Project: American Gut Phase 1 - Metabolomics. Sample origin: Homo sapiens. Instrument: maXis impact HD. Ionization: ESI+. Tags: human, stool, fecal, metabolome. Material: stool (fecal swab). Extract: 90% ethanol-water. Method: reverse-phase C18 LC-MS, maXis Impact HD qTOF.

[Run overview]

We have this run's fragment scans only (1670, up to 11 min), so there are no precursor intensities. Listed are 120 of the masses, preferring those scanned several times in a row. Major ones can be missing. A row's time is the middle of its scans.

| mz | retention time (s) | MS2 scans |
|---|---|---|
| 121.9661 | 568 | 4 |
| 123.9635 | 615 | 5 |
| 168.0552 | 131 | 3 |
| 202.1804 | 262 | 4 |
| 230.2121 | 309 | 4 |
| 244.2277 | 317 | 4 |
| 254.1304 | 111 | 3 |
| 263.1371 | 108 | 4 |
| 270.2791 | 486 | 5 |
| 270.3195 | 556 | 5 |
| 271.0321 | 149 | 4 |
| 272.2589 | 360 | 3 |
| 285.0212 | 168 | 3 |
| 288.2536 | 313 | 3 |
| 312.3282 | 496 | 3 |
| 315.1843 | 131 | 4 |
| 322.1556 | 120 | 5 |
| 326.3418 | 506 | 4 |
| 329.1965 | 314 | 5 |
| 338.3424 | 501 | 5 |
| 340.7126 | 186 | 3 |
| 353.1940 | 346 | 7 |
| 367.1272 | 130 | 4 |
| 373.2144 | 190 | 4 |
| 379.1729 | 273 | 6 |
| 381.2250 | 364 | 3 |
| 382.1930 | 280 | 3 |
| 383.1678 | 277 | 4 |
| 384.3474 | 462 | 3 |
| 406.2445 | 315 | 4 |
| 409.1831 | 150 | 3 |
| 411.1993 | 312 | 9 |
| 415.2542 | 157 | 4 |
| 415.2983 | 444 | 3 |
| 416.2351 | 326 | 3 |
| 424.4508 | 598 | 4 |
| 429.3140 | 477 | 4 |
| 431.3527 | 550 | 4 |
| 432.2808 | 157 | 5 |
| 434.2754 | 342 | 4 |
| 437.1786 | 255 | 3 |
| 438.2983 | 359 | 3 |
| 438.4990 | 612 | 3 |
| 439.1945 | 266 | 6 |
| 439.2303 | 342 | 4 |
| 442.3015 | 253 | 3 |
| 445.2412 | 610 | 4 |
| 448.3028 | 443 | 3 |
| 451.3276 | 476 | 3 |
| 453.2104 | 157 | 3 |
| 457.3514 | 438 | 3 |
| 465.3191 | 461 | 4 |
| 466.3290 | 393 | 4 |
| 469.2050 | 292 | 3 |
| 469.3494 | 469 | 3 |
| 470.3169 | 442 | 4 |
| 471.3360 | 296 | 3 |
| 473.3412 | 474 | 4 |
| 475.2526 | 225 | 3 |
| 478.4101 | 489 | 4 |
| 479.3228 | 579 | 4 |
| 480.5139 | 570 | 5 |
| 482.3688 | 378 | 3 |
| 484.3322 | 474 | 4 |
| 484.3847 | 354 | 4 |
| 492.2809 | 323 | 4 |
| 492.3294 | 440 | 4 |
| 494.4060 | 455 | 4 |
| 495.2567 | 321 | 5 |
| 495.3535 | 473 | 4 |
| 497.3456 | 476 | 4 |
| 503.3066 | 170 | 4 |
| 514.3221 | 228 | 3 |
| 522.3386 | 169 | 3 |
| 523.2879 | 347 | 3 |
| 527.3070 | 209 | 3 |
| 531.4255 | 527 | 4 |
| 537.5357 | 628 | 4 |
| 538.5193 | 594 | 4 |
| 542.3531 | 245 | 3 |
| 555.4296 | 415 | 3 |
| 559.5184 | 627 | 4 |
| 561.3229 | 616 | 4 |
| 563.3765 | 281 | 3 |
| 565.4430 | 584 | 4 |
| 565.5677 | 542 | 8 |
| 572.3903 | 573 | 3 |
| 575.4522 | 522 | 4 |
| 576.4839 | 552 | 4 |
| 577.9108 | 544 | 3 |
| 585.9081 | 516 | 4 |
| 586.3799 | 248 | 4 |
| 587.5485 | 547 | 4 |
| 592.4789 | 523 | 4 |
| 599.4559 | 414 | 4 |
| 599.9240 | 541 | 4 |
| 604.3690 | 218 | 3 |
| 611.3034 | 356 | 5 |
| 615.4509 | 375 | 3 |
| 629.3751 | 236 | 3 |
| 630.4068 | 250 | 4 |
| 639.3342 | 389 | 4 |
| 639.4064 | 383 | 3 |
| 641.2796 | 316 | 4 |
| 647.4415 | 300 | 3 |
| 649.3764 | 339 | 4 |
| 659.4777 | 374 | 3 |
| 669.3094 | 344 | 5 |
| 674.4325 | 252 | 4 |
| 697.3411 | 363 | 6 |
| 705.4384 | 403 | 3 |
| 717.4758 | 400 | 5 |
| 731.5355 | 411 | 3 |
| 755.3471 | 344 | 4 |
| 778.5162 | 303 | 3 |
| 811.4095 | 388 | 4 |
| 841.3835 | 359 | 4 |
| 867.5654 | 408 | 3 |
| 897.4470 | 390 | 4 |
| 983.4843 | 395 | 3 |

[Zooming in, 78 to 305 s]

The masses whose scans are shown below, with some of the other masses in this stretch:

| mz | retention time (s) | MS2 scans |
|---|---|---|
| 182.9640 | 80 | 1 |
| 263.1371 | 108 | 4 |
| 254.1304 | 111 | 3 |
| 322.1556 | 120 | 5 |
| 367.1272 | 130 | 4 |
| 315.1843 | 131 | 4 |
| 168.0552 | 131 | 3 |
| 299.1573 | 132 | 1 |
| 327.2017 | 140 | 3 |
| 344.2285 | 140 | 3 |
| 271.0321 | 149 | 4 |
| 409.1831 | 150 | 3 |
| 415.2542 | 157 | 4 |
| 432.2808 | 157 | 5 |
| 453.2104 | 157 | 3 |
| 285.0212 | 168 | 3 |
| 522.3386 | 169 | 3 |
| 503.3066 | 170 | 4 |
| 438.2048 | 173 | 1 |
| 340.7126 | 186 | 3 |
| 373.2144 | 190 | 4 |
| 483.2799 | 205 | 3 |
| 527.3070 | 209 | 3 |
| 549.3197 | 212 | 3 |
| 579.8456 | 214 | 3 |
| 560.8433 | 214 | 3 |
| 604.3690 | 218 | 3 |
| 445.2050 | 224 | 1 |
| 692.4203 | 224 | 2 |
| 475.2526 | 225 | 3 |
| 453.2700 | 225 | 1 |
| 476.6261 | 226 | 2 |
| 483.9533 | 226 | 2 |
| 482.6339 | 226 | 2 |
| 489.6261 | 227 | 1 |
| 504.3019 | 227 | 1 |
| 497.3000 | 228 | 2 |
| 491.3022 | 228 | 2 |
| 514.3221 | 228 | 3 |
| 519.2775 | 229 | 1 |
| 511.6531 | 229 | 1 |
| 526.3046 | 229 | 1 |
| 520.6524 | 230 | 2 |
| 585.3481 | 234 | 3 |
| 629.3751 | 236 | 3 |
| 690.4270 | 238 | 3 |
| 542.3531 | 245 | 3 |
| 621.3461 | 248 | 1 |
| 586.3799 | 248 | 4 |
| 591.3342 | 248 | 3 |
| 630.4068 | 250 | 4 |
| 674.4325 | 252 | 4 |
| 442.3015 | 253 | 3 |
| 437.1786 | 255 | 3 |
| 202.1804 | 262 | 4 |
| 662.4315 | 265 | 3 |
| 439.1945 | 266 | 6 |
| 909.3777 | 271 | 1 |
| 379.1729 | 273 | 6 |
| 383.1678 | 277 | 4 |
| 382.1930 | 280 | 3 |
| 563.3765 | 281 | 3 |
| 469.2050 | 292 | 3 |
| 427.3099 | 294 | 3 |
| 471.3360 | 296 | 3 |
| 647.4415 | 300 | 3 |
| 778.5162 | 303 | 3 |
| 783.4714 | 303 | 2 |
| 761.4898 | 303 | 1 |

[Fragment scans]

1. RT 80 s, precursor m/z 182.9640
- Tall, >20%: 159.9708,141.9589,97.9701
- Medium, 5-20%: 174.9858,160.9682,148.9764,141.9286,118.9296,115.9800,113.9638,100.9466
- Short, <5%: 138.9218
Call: Likely inorganic or metal-containing ion. (p = 0.80)

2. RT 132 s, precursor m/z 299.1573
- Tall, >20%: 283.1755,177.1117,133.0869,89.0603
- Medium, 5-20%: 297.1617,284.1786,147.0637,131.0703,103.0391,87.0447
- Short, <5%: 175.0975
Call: Fragments with one fitting formula: 131.0703 C6H11O3+, 103.0391 C4H7O3+, 89.0603 C4H9O2+, 87.0447 C4H7O2+. Commonly read as 89.0603 (polyethylene glycol unit), though other structures fit.

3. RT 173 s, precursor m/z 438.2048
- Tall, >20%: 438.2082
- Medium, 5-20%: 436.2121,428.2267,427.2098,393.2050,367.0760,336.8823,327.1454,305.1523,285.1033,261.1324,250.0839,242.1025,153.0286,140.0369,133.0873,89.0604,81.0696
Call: Fragments with one fitting formula: 153.0286 C6H5N2O3+, 89.0604 C4H9O2+, 81.0696 C6H9+. Commonly read as 89.0604 (polyethylene glycol unit), though other structures fit.

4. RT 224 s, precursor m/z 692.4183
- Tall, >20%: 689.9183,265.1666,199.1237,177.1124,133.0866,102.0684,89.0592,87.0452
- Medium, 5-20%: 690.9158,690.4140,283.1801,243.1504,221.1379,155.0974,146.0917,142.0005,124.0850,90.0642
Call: Tentative composition C34H62NO13+. This scan alone may not settle the call. (p = 0.83).
Peaks:
  265.1666 = C15H23NO3+•
  221.1379 = C10H21O5+
  89.0592 = C4H9O2+

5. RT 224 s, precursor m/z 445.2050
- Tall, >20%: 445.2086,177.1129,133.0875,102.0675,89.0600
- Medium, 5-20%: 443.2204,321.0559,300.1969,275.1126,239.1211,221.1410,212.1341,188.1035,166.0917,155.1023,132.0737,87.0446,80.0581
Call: Fragments with one fitting formula: 89.0600 C4H9O2+, 87.0446 C4H7O2+. Commonly read as 89.0600 (polyethylene glycol unit), though other structures fit.

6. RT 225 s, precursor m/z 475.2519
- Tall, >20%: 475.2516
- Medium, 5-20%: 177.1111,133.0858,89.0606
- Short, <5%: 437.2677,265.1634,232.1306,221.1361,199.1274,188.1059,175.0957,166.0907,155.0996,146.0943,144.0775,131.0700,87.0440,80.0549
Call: Tentative composition C21H40NaO10+. Another ion of the same compound would help confirm this. (p = 0.72).
Peaks:
  475.2516 = C21H40NaO10+ precursor
  265.1634 = C12H25O6+
  175.0957 = C8H15O4+
  131.0700 = C6H11O3+
  87.0440 = C4H7O2+

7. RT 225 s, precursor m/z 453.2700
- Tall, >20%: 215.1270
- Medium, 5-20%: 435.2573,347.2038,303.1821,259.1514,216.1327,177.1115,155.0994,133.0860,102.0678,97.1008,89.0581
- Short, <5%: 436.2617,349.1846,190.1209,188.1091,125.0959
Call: Ion C21H41O10+, likely [M+H]+ of C21H40O10; structure open. (p = 0.82).
Peaks:
  435.2573 = C21H39O9+ loss of H2O
  349.1846 = C16H29O8+ loss of C5H12O2
  347.2038 = C17H31O7+ loss of C4H10O3
  215.1270 = C11H19O4+
  125.0959 = C8H13O+
  97.1008 = C7H13+
Ranked candidates for C21H40O10 [M+H]+:
  20% O=C(O)CCCCCCCC(=O)OCCOCCOCCOCCOCCOCCO (in silico)
  80% something else

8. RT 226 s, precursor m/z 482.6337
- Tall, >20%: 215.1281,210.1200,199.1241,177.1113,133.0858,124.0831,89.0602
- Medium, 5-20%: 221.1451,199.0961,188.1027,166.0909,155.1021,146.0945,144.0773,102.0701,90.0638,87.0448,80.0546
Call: Fragments with one fitting formula: 89.0602 C4H9O2+, 87.0448 C4H7O2+. Commonly read as 89.0602 (polyethylene glycol unit), though other structures fit.

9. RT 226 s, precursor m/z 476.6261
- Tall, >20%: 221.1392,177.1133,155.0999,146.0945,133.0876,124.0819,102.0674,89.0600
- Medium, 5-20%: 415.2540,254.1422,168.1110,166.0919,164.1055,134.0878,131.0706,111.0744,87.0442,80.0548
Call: Fragments with one fitting formula: 131.0706 C6H11O3+, 89.0600 C4H9O2+, 87.0442 C4H7O2+. Commonly read as 89.0600 (polyethylene glycol unit), though other structures fit.

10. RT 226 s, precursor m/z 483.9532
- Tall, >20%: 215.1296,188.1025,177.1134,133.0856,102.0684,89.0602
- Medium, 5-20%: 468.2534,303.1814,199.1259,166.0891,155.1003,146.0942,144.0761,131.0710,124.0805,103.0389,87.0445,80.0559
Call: Fragments with one fitting formula: 144.0761 C5H10N3O2+, 131.0710 C6H11O3+, 103.0389 C4H7O3+, 89.0602 C4H9O2+, 87.0445 C4H7O2+. Commonly read as 89.0602 (polyethylene glycol unit), though other structures fit.

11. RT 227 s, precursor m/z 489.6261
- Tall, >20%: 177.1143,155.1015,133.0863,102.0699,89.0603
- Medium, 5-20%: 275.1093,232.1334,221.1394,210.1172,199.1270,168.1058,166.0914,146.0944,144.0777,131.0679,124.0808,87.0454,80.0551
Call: Fragments with one fitting formula: 89.0603 C4H9O2+. Commonly read as 89.0603 (polyethylene glycol unit), though other structures fit.

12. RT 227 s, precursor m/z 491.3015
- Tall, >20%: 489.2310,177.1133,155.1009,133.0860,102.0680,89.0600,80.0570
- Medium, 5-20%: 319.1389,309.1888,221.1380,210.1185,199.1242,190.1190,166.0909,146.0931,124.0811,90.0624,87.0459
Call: Tentative composition C28H43O7+. Another ion of the same compound would help confirm this. (p = 0.62).
Peaks:
  309.1888 = C14H29O7+ loss of C14H14

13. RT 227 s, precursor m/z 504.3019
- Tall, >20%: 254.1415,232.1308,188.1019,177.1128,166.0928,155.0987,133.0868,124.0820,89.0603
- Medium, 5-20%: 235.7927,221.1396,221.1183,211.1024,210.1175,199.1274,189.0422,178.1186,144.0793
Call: Tentative composition C21H46NO12+. This scan alone may not settle the call.

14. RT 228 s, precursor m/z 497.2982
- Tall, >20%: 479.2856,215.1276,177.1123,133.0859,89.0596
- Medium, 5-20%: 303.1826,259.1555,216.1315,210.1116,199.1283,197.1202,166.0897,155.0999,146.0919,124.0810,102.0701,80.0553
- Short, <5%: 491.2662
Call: Precursor loses H2O to 479.2856. Fragments with one fitting formula: 146.0919 C5H12N3O2+, 89.0596 C4H9O2+. Commonly read as 89.0596 (polyethylene glycol unit), though other structures fit.

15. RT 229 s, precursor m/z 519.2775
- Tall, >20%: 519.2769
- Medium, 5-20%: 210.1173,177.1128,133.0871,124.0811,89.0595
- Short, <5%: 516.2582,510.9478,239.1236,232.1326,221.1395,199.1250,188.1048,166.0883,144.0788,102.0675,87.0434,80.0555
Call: Tentative composition C25H43O11+. This scan alone may not settle the call.

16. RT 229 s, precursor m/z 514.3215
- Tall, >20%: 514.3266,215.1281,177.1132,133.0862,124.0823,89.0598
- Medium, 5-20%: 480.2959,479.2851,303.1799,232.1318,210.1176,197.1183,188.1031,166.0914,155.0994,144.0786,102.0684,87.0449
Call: Ion C23H48NO11+, likely [M+NH4]+ of C23H44O11; structure open. (p = 0.90).
Peaks:
  514.3266 = C23H48NO11+ precursor
  479.2851 = C23H43O10+ loss of H2O + NH3
  232.1318 = C14H18NO2+
  215.1281 = C11H19O4+
  89.0598 = C4H9O2+
Ranked candidates for C23H44O11 [M+NH4]+:
  18% O=C(O)CCCCCCCC(=O)OCCOCCOCCOCCOCCOCCOCCO (in silico)
  82% something else

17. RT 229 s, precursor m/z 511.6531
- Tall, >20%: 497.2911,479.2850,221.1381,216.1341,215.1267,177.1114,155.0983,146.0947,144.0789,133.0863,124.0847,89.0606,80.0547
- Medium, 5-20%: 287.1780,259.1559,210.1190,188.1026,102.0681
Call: No confident match or formula.

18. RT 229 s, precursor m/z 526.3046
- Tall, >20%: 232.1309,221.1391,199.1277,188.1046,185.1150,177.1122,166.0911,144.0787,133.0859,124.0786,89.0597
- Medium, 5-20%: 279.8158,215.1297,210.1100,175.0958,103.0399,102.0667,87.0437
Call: Fragments with one fitting formula: 89.0597 C4H9O2+, 87.0437 C4H7O2+. Commonly read as 89.0597 (polyethylene glycol unit), though other structures fit.

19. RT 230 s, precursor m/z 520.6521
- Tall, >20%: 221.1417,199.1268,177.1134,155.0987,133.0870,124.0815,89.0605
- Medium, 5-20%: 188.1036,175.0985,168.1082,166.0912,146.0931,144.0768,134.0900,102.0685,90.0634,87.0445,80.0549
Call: Fragments with one fitting formula: 89.0605 C4H9O2+, 87.0445 C4H7O2+. Commonly read as 89.0605 (polyethylene glycol unit), though other structures fit.

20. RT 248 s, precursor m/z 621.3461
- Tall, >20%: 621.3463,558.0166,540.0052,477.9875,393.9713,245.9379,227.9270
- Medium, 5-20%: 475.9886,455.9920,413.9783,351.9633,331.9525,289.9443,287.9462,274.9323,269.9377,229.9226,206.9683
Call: Tentative composition C28H54NaO13+. Another ion of the same compound would help confirm this. Some main peaks are unassigned, so the spectrum may be mixed.

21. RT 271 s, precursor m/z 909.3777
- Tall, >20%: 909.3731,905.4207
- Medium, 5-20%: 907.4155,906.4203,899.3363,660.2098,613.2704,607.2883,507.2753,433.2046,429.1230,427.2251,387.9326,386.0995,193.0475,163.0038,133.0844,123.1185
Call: Unassigned.

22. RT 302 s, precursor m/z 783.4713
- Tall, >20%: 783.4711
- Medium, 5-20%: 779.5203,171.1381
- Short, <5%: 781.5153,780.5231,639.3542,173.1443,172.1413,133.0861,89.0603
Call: [M+Na]+ of C36H72O16; best candidate, uncertain: CCCCCCCC(=O)OCCOCCOCCOCCOCCOCCOCCOCCOCCOCCOCCOCCOCCOCCO.

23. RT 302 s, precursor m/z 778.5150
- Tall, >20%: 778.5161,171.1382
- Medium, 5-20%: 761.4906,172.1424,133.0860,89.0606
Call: Appears at about the same time as scan 22, and together they fit one molecule, C36H72O16, as [M+Na]+ there and [M+NH4]+ here. [M+NH4]+ of C36H72O16, probably CCCCCCCC(=O)OCCOCCOCCOCCOCCOCCOCCOCCOCCOCCOCCOCCOCCOCCO. (p = 0.72).
Peaks:
  778.5161 = C36H76NO16+ precursor
  761.4906 = C36H73O16+ loss of NH3
  171.1382 = C10H19O2+
Ranked candidates for C36H72O16 [M+NH4]+:
  72% CCCCCCCC(=O)OCCOCCOCCOCCOCCOCCOCCOCCOCCOCCOCCOCCOCCOCCO
  4% CCCCC(CC)C(=O)OCCOCCOCCOCCOCCOCCOCCOCCOCCOCCOCCOCCOCCOCCO
  24% something else

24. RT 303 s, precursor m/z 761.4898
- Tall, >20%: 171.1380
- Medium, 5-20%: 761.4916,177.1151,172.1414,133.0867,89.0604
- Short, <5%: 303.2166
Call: Elutes with scan 23, and together they fit one molecule, C36H72O16, as [M+NH4]+ there and [M+H]+ here. [M+H]+ of C36H72O16; best candidate, uncertain: CCCCCCCC(=O)OCCOCCOCCOCCOCCOCCOCCOCCOCCOCCOCCOCCOCCOCCO. (p = 0.70).
Peaks:
  761.4916 = C36H73O16+ precursor
  303.2166 = C16H31O5+
  171.1380 = C10H19O2+
  89.0604 = C4H9O2+
Ranked candidates for C36H72O16 [M+H]+:
  70% CCCCCCCC(=O)OCCOCCOCCOCCOCCOCCOCCOCCOCCOCCOCCOCCOCCOCCO
  6% CCCCC(CC)C(=O)OCCOCCOCCOCCOCCOCCOCCOCCOCCOCCOCCOCCOCCOCCO
  24% something else

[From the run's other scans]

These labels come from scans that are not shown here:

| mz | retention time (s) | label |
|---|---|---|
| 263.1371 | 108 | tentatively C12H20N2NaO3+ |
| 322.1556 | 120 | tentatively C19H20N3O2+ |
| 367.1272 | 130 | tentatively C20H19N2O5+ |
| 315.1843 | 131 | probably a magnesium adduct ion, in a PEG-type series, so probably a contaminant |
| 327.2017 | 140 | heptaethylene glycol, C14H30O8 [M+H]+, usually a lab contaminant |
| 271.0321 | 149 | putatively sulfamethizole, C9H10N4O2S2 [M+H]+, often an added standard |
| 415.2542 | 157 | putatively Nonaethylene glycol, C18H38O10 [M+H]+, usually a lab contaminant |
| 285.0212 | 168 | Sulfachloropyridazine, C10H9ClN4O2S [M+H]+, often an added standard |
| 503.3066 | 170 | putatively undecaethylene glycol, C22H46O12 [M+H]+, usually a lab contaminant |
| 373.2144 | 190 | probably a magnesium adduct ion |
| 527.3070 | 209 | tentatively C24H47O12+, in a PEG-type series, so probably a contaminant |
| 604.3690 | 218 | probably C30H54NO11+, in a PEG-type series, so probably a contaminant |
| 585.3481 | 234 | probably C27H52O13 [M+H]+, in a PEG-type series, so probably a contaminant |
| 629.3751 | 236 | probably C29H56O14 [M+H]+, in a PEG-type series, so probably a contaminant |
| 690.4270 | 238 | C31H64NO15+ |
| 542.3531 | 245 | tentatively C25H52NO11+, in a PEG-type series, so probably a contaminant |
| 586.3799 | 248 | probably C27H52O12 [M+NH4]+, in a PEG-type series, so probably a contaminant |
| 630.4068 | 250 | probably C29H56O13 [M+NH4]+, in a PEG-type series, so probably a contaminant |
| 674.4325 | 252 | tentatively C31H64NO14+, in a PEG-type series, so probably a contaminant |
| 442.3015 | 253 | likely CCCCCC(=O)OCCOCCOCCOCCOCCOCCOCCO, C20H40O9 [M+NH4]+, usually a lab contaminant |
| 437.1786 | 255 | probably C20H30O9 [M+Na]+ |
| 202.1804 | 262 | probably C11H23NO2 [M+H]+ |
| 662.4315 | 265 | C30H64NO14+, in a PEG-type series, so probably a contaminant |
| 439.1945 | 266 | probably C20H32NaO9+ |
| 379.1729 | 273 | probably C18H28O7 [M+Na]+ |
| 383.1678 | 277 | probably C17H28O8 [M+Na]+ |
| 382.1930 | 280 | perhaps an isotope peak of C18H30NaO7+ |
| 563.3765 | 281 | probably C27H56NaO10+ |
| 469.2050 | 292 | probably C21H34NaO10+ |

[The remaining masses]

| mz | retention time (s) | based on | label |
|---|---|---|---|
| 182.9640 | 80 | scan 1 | probably an inorganic or metal-containing ion |
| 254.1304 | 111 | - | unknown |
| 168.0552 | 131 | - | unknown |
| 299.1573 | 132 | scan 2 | unknown |
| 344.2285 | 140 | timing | probably [M+NH4]+ of the molecule that gives 327.2017 (heptaethylene glycol), usually a lab contaminant |
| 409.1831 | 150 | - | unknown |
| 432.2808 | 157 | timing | probably [M+NH4]+ of the molecule that gives 415.2542 (putatively Nonaethylene glycol), usually a lab contaminant |
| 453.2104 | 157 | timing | probably [M+K]+ of the molecule that gives 415.2542 (putatively Nonaethylene glycol), usually a lab contaminant |
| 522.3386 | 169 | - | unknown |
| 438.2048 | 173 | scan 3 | unknown |
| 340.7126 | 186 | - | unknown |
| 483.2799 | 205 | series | likely a PEG-type polymer or detergent, one of a series 44.026 Da apart in neutral mass |
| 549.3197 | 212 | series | likely a PEG-type polymer or detergent, one of a series 44.026 Da apart in neutral mass |
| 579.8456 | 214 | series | likely a PEG-type polymer or detergent, one of a series 44.026 Da apart in neutral mass |
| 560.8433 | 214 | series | likely a PEG-type polymer or detergent, one of a series 44.026 Da apart in neutral mass |
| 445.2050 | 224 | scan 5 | unknown |
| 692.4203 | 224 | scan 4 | tentatively C34H62NO13+, in a PEG-type series, so probably a contaminant |
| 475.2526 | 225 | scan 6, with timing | probably [M+Na]+ of the molecule that gives 453.2700 (C21H40O10) |
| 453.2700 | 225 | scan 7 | probably C21H40O10 [M+H]+ |
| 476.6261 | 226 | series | likely a PEG-type polymer or detergent, one of a series 44.026 Da apart in neutral mass |
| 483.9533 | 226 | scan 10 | unknown |
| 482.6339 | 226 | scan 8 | unknown |
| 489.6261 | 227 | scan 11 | unknown |
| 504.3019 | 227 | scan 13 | tentatively C21H46NO12+ |
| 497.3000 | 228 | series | likely a PEG-type polymer or detergent, one of a series 44.026 Da apart in neutral mass |
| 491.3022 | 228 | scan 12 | tentatively C28H43O7+, in a PEG-type series, so probably a contaminant |
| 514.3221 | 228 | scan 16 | probably C23H44O11 [M+NH4]+ |
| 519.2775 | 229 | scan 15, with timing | tentatively C25H43O11+, though it may just be [M+Na]+ of the molecule that gives 514.3221 (C23H44O11) |
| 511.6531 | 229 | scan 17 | unknown |
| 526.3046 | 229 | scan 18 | unknown |
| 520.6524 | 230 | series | likely a PEG-type polymer or detergent, one of a series 44.026 Da apart in neutral mass |
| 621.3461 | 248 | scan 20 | tentatively C28H54NaO13+ (the spectrum may be mixed) |
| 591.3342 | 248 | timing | probably [M+Na]+ of the molecule that gives 586.3799 (C27H52O12), in a PEG-type series, so probably a contaminant |
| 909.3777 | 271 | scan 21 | unknown |
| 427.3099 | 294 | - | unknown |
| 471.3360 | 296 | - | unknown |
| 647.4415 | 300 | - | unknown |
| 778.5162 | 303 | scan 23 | likely CCCCCCCC(=O)OCCOCCOCCOCCOCCOCCOCCOCCOCCOCCOCCOCCOCCOCCO, C36H72O16 [M+NH4]+, usually a lab contaminant |
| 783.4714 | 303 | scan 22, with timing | probably [M+Na]+ of the molecule that gives 778.5162 (C36H72O16), usually a lab contaminant |
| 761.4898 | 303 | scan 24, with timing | probably [M+H]+ of the molecule that gives 778.5162 (C36H72O16), usually a lab contaminant |

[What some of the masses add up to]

- At 140 s, 2 masses probably come from one molecule, heptaethylene glycol (C14H30O8), usually a lab contaminant: 327.2017 [M+H]+ and 344.2285 [M+NH4]+.
- At 157 s, 3 masses probably come from one molecule, putatively Nonaethylene glycol (C18H38O10), usually a lab contaminant: 415.2542 [M+H]+, 432.2808 [M+NH4]+ and 453.2104 [M+K]+.
- At 225 s, 2 masses probably come from one molecule, C21H40O10: 453.2700 [M+H]+ and 475.2526 [M+Na]+.
- At 248 s, 2 masses probably come from one molecule, C27H52O12, in a PEG-type series, so probably a contaminant: 586.3799 [M+NH4]+ and 591.3342 [M+Na]+.
- At 303 s, 3 masses probably come from one molecule, likely CCCCCCCC(=O)OCCOCCOCCOCCOCCOCCOCCOCCOCCOCCOCCOCCOCCOCCO (C36H72O16), usually a lab contaminant: 778.5162 [M+NH4]+, 761.4898 [M+H]+ and 783.4714 [M+Na]+.